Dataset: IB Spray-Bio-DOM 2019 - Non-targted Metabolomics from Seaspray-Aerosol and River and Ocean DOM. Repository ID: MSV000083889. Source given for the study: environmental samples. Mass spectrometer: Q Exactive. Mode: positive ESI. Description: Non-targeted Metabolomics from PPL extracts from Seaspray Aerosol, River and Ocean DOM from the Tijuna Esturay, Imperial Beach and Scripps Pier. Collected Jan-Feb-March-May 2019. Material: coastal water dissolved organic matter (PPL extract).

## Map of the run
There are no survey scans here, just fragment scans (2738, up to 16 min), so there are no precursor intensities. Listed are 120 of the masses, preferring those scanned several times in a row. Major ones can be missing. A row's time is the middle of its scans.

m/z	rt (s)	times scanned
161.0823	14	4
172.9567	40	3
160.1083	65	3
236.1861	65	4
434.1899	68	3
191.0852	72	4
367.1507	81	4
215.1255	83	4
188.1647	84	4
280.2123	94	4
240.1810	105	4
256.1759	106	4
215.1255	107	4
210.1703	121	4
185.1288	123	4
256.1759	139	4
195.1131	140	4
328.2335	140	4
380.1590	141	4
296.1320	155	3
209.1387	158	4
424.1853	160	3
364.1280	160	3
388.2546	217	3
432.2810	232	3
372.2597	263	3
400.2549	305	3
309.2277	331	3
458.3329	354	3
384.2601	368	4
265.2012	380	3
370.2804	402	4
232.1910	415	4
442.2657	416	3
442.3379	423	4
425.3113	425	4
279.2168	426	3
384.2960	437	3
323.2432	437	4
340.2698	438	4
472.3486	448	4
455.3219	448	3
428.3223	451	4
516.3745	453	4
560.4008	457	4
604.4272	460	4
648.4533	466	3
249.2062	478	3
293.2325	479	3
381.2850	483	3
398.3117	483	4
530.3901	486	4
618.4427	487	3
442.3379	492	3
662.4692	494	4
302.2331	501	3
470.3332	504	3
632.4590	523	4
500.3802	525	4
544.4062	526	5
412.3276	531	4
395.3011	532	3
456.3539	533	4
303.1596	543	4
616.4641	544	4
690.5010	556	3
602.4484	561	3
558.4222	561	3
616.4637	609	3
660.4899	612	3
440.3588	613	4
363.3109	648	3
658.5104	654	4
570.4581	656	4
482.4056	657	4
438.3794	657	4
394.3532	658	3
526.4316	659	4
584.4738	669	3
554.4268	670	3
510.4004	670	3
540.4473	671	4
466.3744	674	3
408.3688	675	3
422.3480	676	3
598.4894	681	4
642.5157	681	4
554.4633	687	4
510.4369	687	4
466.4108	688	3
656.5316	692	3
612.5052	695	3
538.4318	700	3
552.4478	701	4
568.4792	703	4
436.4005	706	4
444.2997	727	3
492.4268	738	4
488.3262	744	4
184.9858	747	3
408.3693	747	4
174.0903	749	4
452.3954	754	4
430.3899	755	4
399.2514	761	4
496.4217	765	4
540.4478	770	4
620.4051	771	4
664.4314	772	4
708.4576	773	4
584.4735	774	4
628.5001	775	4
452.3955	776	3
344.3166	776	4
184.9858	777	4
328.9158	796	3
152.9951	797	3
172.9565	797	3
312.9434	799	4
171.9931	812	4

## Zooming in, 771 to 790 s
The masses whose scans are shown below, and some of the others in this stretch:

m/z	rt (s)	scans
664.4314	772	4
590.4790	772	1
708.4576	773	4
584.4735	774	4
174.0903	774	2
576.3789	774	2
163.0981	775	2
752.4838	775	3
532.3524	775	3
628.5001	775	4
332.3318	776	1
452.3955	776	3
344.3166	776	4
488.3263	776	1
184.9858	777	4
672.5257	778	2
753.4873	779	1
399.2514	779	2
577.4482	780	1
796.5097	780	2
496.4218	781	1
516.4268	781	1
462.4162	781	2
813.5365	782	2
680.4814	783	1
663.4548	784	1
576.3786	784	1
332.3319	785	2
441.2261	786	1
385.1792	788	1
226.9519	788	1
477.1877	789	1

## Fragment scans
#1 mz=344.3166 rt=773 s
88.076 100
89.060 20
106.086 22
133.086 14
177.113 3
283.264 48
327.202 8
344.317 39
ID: Level 3: related to the [M+H]+ ion of GABA-C16:0, CCCCCCCCCCCCCCCC(=O)NCCCC(=O)O, with +H2 (+2.0157 Da). Likely C20H41NO3, observed as [M+H]+. Treat the relationship as a lead only.
Assigned peaks:
  88.076 C4H10NO+
  106.086 C4H12NO2+
  344.317 C20H42NO3+ precursor

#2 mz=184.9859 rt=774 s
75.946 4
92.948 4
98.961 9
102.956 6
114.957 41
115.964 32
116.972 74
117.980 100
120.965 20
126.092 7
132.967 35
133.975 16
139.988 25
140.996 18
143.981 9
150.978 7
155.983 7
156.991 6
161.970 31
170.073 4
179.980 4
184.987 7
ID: Reads as inorganic or metal-containing ion. (p = 0.80)

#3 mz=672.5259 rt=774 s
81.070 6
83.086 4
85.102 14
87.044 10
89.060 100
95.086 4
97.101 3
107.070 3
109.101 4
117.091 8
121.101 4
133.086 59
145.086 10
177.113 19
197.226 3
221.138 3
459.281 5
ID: Ion C34H74NO11+, likely [M+NH4]+ of C34H70O11; structure open. (p = 0.88). Class: Organooxygen compounds.
Possible structures for C34H70O11 [M+NH4]+ (probability):
  CCCCCCCCCCCCCCOCCOCCOCCOCCOCCOCCOCCOCCOCCOCCO 0.28
  CCCCCCCCCCCCC(C)OCCOCCOCCOCCOCCOCCOCCOCCOCCOCCO (in silico) 0.05
  something else 0.67
Assigned peaks:
  81.070 C6H9+
  85.102 C6H13+
  87.044 C4H7O2+
  89.060 C4H9O2+
  109.101 C8H13+
  117.091 C6H13O2+
  145.086 C7H13O3+
  177.113 C8H17O4+
  459.281 C20H43O11+

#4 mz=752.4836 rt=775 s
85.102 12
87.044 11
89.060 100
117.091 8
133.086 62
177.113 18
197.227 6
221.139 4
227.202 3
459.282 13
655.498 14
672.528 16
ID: [M+NH4]+ of C34H70O14S; a weak lead is CCCCCCCCCCCCCCOCCOCCOCCOCCOCCOCCOCCOCCOCCOCCOS(=O)(=O)O or something close to it. (p = 0.57).
Assigned peaks:
  85.102 C6H13+
  87.044 C4H7O2+
  89.060 C4H9O2+
  117.091 C6H13O2+
  177.113 C8H17O4+
  197.227 C14H29+
  221.139 C10H21O5+
  459.282 C20H43O11+
  655.498 C34H71O11+ (H3NO3S lost)

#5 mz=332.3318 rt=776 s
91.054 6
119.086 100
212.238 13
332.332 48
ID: Ion formula C23H42N+; adduct and structure open. (p = 1.00). Class: Benzene and substituted derivatives.
Assigned peaks:
  91.054 C7H7+
  119.086 C9H11+
  212.238 C14H30N+ (C9H12 lost)
  332.332 C23H42N+ precursor

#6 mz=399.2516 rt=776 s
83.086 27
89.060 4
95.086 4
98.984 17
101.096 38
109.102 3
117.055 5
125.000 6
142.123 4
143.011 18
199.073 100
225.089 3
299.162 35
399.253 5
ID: C18H39O7P, [M+H]+: Tri(butoxyethyl)phosphate or an isomer (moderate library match). CCCCOCCOP(=O)(OCCOCCCC)OCCOCCCC. Compound class: Organic phosphoric acids and derivatives.
Assigned peaks:
  83.086 C6H11+
  98.984 H4O4P+
  101.096 C6H13O+
  125.000 C2H6O4P+
  143.011 C2H8O5P+
  199.073 C6H16O5P+
  225.089 C8H18O5P+ (C10H22O2 lost)
  299.162 C12H28O6P+ (C6H12O lost)
  399.253 C18H40O7P+ precursor

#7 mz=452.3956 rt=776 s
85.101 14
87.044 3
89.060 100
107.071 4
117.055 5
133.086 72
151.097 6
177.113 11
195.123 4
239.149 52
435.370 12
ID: Ion C24H54NO6+, likely [M+NH4]+ of C24H50O6; structure open. (p = 0.95).
Possible structures for C24H50O6 [M+NH4]+ (probability):
  CCCCCCCCCCCCCCOCCOCCOCCOCCOCCO 0.54
  something else 0.46
Assigned peaks:
  85.101 C6H13+
  117.055 C5H9O3+
  151.097 C6H15O4+
  195.123 C8H19O5+
  239.149 C10H23O6+

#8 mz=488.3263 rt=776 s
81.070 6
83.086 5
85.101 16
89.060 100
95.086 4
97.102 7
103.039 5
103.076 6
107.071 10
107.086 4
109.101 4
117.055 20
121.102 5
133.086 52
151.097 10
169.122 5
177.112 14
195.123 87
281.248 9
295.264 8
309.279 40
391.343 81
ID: Likely CCCCCCCCCCCCCCOCCOCCOCCOCCOS(=O)(=O)O or a close isomer (C22H46O8S, [M+NH4]+). (p = 0.72). Class: Organic sulfuric acids and derivatives.
Assigned peaks:
  81.070 C6H9+
  83.086 C6H11+
  85.101 C6H13+
  89.060 C4H9O2+
  95.086 C7H11+
  97.102 C7H13+
  103.039 C4H7O3+
  103.076 C5H11O2+
  107.071 C4H11O3+
  107.086 C8H11+
  109.101 C8H13+
  117.055 C5H9O3+
  121.102 C9H13+
  151.097 C6H15O4+
  169.122 C10H17O2+
  177.112 C8H17O4+
  195.123 C8H19O5+
  295.264 C19H35O2+
  309.279 C20H37O2+
  391.343 C22H47O5+ (H3NO3S lost)

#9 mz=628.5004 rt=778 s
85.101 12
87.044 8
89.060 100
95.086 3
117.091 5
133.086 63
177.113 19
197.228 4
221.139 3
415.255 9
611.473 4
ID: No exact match. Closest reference: Polidocanol, CCCCCCCCCCCCOCCOCCOCCOCCOCCOCCOCCOCCOCCO ([M+NH4]+ 600.4681), shifted by +28.0313 (+C2H4). So [M+NH4]+ of C32H66O10. Reads as C2H4 more (chain two carbons longer, or two methyls). The formula is firmer than the structure.
Assigned peaks:
  85.101 C6H13+
  87.044 C4H7O2+
  89.060 C4H9O2+
  117.091 C6H13O2+
  177.113 C8H17O4+
  197.228 C14H29+
  221.139 C10H21O5+
  415.255 C18H39O10+
  611.473 C32H67O10+ (NH3 lost)

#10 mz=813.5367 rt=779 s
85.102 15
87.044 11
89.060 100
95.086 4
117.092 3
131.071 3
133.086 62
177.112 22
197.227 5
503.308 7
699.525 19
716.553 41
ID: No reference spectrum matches. Formula: undetermined. Small ions: 89.060 C4H9O2+, 87.044 C4H7O2+, 85.102 C6H13+. Possible markers: 89.060 (polyethylene glycol unit).

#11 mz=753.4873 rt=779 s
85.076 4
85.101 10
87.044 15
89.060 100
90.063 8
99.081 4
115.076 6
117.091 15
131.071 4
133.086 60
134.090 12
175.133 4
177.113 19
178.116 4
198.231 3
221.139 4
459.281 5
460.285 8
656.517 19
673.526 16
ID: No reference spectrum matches. Formula: undetermined. Small ions: 117.091 C6H13O2+, 115.076 C6H11O2+, 89.060 C4H9O2+, 87.044 C4H7O2+, 85.101 C6H13+. Possible markers: 89.060 (polyethylene glycol unit).

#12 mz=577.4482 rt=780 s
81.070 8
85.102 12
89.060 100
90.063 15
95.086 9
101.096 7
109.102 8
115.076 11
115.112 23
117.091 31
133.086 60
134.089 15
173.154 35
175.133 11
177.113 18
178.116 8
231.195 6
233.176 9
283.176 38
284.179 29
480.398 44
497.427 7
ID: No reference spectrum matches. Formula: undetermined. Small ions: 173.154 C10H21O2+, 117.091 C6H13O2+, 115.112 C7H15O+, 115.076 C6H11O2+, 109.102 C8H13+, 101.096 C6H13O+, 95.086 C7H11+, 89.060 C4H9O2+, 85.102 C6H13+, 81.070 C6H9+. Possible markers: 89.060 (polyethylene glycol unit).

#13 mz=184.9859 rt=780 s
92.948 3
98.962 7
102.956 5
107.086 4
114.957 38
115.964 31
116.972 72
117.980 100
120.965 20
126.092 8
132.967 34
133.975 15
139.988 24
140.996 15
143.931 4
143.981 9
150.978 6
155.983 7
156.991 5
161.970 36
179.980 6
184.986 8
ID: Reads as inorganic or metal-containing ion. (p = 0.80)

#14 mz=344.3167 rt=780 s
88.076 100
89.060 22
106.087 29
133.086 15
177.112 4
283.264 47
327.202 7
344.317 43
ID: Ion C20H42NO3+, likely [M+H]+ of C20H41NO3; structure open. (p = 0.99). Class: Fatty Acyls.
Possible structures for C20H41NO3 [M+H]+ (probability):
  N,N-bis(2-hydroxyethyl)hexadecanamide, CCCCCCCCCCCCCCCC(=O)N(CCO)CCO 0.22
  2-(2-hydroxyethylamino)ethyl hexadecanoate, CCCCCCCCCCCCCCCC(=O)OCCNCCO (in silico) 0.04
  something else 0.74
Assigned peaks:
  88.076 C4H10NO+
  106.087 C4H12NO2+
  283.264 C18H35O2+ (C2H7NO lost)
  344.317 C20H42NO3+ precursor

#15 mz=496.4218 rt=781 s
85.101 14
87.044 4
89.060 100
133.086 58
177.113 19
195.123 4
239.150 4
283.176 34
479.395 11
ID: Ion C26H58NO7+, likely [M+NH4]+ of C26H54O7; structure open. (p = 0.90). Class: Organooxygen compounds.
Assigned peaks:
  85.101 C6H13+
  87.044 C4H7O2+
  239.150 C10H23O6+
  283.176 C12H27O7+
  479.395 C26H55O7+ (NH3 lost)

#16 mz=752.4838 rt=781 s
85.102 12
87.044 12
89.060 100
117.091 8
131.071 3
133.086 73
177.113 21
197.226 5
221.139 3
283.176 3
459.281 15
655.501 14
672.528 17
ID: [M+NH4]+ of C34H70O14S; a weak lead is CCCCCCCCCCCCCCOCCOCCOCCOCCOCCOCCOCCOCCOCCOCCOS(=O)(=O)O or something close to it. (p = 0.57).
Assigned peaks:
  85.102 C6H13+
  87.044 C4H7O2+
  89.060 C4H9O2+
  117.091 C6H13O2+
  177.113 C8H17O4+
  197.226 C14H29+
  459.281 C20H43O11+
  655.501 C34H71O11+ (H3NO3S lost)

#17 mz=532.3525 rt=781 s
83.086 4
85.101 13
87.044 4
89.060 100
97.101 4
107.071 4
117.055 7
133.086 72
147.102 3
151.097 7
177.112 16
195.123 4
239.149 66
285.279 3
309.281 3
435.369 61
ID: [M+NH4]+ of C24H50O9S; a weak lead is CCCCCCCCCCCCCCOCCOCCOCCOCCOCCOS(=O)(=O)O or something close to it. (p = 0.56). Class: Organic sulfuric acids and derivatives.
Assigned peaks:
  85.101 C6H13+
  87.044 C4H7O2+
  89.060 C4H9O2+
  117.055 C5H9O3+
  151.097 C6H15O4+
  177.112 C8H17O4+
  195.123 C8H19O5+
  239.149 C10H23O6+
  435.369 C24H51O6+ (H3NO3S lost)

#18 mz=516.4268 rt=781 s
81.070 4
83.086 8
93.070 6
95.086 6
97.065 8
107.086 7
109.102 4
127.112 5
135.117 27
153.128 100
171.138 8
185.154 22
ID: Ion C29H58NO6+, likely [M+NH4]+ of C29H54O6; structure open. (p = 0.99). Class: Fatty Acyls.
Assigned peaks:
  81.070 C6H9+
  83.086 C6H11+
  93.070 C7H9+
  95.086 C7H11+
  97.065 C6H9O+
  107.086 C8H11+
  109.102 C8H13+
  127.112 C8H15O+
  135.117 C10H15+
  153.128 C10H17O+
  171.138 C10H19O2+
  185.154 C11H21O2+

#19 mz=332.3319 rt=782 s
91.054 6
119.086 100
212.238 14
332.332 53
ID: Ion formula C23H42N+; adduct and structure open. (p = 1.00). Class: Benzene and substituted derivatives.
Assigned peaks:
  91.054 C7H7+
  119.086 C9H11+
  212.238 C14H30N+ (C9H12 lost)
  332.332 C23H42N+ precursor

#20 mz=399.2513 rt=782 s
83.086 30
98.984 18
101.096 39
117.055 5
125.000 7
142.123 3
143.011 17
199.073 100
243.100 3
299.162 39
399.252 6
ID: Tri(butoxyethyl)phosphate, C18H39O7P, [M+H]+, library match (level 2). SMILES CCCCOCCOP(=O)(OCCOCCCC)OCCOCCCC.
Assigned peaks:
  83.086 C6H11+
  98.984 H4O4P+
  101.096 C6H13O+ from *CCOCCCC
  125.000 C2H6O4P+
  143.011 C2H8O5P+
  199.073 C6H16O5P+
  243.100 C8H20O6P+ (C10H20O lost)
  299.162 C12H28O6P+ from *OP(=O)(OCCOCCCC)OCCOCCCC
  399.252 C18H40O7P+ precursor

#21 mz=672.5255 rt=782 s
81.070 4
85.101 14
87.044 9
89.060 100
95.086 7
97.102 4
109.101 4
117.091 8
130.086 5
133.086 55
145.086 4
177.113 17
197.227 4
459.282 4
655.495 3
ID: Ion C34H74NO11+, likely [M+NH4]+ of C34H70O11; structure open. (p = 0.88). Class: Organooxygen compounds.
Possible structures for C34H70O11 [M+NH4]+ (probability):
  CCCCCCCCCCCCCCOCCOCCOCCOCCOCCOCCOCCOCCOCCOCCO 0.28
  CCCCCCCCCCCCC(C)OCCOCCOCCOCCOCCOCCOCCOCCOCCOCCO (in silico) 0.05
  something else 0.67
Assigned peaks:
  81.070 C6H9+
  85.101 C6H13+
  87.044 C4H7O2+
  89.060 C4H9O2+
  95.086 C7H11+
  97.102 C7H13+
  117.091 C6H13O2+
  145.086 C7H13O3+
  177.113 C8H17O4+
  197.227 C14H29+
  459.282 C20H43O11+

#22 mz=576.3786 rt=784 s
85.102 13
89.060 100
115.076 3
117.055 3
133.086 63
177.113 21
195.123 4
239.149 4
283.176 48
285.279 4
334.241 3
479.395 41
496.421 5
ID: [M+NH4]+ of C26H54O10S; a weak lead is CCCCCCCCCCCCCCOCCOCCOCCOCCOCCOCCOS(=O)(=O)O or something close to it. (p = 0.53).
Assigned peaks:
  85.102 C6H13+
  89.060 C4H9O2+
  177.113 C8H17O4+
  195.123 C8H19O5+
  239.149 C10H23O6+
  283.176 C12H27O7+
  479.395 C26H55O7+ (H3NO3S lost)

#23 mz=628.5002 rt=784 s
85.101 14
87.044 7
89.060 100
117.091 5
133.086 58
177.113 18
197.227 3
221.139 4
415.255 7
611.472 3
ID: Ion formula C32H70NO10+; adduct and structure open. (p = 0.99). Class: Organooxygen compounds.
Assigned peaks:
  85.101 C6H13+
  87.044 C4H7O2+
  89.060 C4H9O2+
  117.091 C6H13O2+
  177.113 C8H17O4+
  415.255 C18H39O10+

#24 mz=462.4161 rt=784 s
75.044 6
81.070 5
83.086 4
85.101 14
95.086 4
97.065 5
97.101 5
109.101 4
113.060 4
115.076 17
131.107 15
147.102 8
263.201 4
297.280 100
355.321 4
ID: Best ion formula, uncertain: C26H56NO5+. A better scan would help confirm this. Some main peaks are unassigned, so the spectrum may be mixed.

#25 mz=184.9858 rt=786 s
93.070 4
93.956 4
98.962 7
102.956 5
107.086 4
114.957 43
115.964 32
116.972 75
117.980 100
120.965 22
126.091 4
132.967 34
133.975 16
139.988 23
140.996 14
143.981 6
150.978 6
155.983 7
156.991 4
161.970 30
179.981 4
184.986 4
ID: Reads as inorganic or metal-containing ion. (p = 0.80)

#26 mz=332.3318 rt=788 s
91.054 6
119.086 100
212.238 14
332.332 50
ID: Ion formula C23H42N+; adduct and structure open. (p = 1.00).
Assigned peaks:
  91.054 C7H7+
  119.086 C9H11+
  212.238 C14H30N+ (C9H12 lost)
  332.332 C23H42N+ precursor

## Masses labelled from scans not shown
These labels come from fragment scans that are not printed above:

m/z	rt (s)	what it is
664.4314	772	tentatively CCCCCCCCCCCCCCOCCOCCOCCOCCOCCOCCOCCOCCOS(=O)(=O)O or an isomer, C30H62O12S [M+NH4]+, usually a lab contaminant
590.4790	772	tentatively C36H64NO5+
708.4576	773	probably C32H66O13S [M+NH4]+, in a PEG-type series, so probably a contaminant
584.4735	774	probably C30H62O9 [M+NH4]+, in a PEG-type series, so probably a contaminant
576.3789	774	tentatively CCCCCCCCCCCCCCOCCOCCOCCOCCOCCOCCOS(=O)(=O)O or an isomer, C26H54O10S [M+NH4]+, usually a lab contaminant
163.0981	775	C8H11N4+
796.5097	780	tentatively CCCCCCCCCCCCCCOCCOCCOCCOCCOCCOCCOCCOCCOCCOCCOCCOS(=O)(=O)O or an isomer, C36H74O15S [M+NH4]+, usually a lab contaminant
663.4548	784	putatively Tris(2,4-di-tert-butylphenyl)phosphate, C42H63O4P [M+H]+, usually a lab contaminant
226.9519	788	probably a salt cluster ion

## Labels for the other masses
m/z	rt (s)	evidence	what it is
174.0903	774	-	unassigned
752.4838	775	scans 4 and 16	tentatively CCCCCCCCCCCCCCOCCOCCOCCOCCOCCOCCOCCOCCOCCOCCOS(=O)(=O)O or an isomer, C34H70O14S [M+NH4]+, usually a lab contaminant
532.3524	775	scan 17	tentatively CCCCCCCCCCCCCCOCCOCCOCCOCCOCCOS(=O)(=O)O or an isomer, C24H50O9S [M+NH4]+, usually a lab contaminant
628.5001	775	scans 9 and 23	probably C32H66O10 [M+NH4]+, in a PEG-type series, so probably a contaminant
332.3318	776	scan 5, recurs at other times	C23H42N+ (perhaps background, or a peak's tail)
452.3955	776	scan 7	probably C24H50O6 [M+NH4]+, in a PEG-type series, so probably a contaminant
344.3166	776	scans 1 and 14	probably C20H41NO3 [M+H]+
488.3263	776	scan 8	likely CCCCCCCCCCCCCCOCCOCCOCCOCCOS(=O)(=O)O or an isomer, C22H46O8S [M+NH4]+, usually a lab contaminant
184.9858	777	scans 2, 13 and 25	probably an inorganic or metal-containing ion
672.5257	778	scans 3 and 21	probably C34H70O11 [M+NH4]+, in a PEG-type series, so probably a contaminant
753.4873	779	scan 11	unassigned
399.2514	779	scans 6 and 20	putatively Tri(butoxyethyl)phosphate, C18H39O7P [M+H]+, usually a lab contaminant
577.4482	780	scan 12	unassigned
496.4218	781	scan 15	probably C26H54O7 [M+NH4]+, in a PEG-type series, so probably a contaminant
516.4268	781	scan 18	probably C29H54O6 [M+NH4]+
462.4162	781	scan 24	tentatively C26H56NO5+ (the spectrum may be mixed)
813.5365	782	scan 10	unassigned
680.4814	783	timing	probably [M+NH4]+ of the molecule that gives 663.4548 (putatively Tris(2,4-di-tert-butylphenyl)phosphate), usually a lab contaminant
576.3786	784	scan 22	tentatively CCCCCCCCCCCCCCOCCOCCOCCOCCOCCOCCOS(=O)(=O)O or an isomer, C26H54O10S [M+NH4]+, usually a lab contaminant
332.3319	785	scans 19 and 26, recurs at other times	C23H42N+ (perhaps background, or a peak's tail)
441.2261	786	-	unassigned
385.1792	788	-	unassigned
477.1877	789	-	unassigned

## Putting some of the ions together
- At 784 s, 2 masses probably come from one molecule, putatively Tris(2,4-di-tert-butylphenyl)phosphate (C42H63O4P), usually a lab contaminant: 663.4548 [M+H]+ and 680.4814 [M+NH4]+.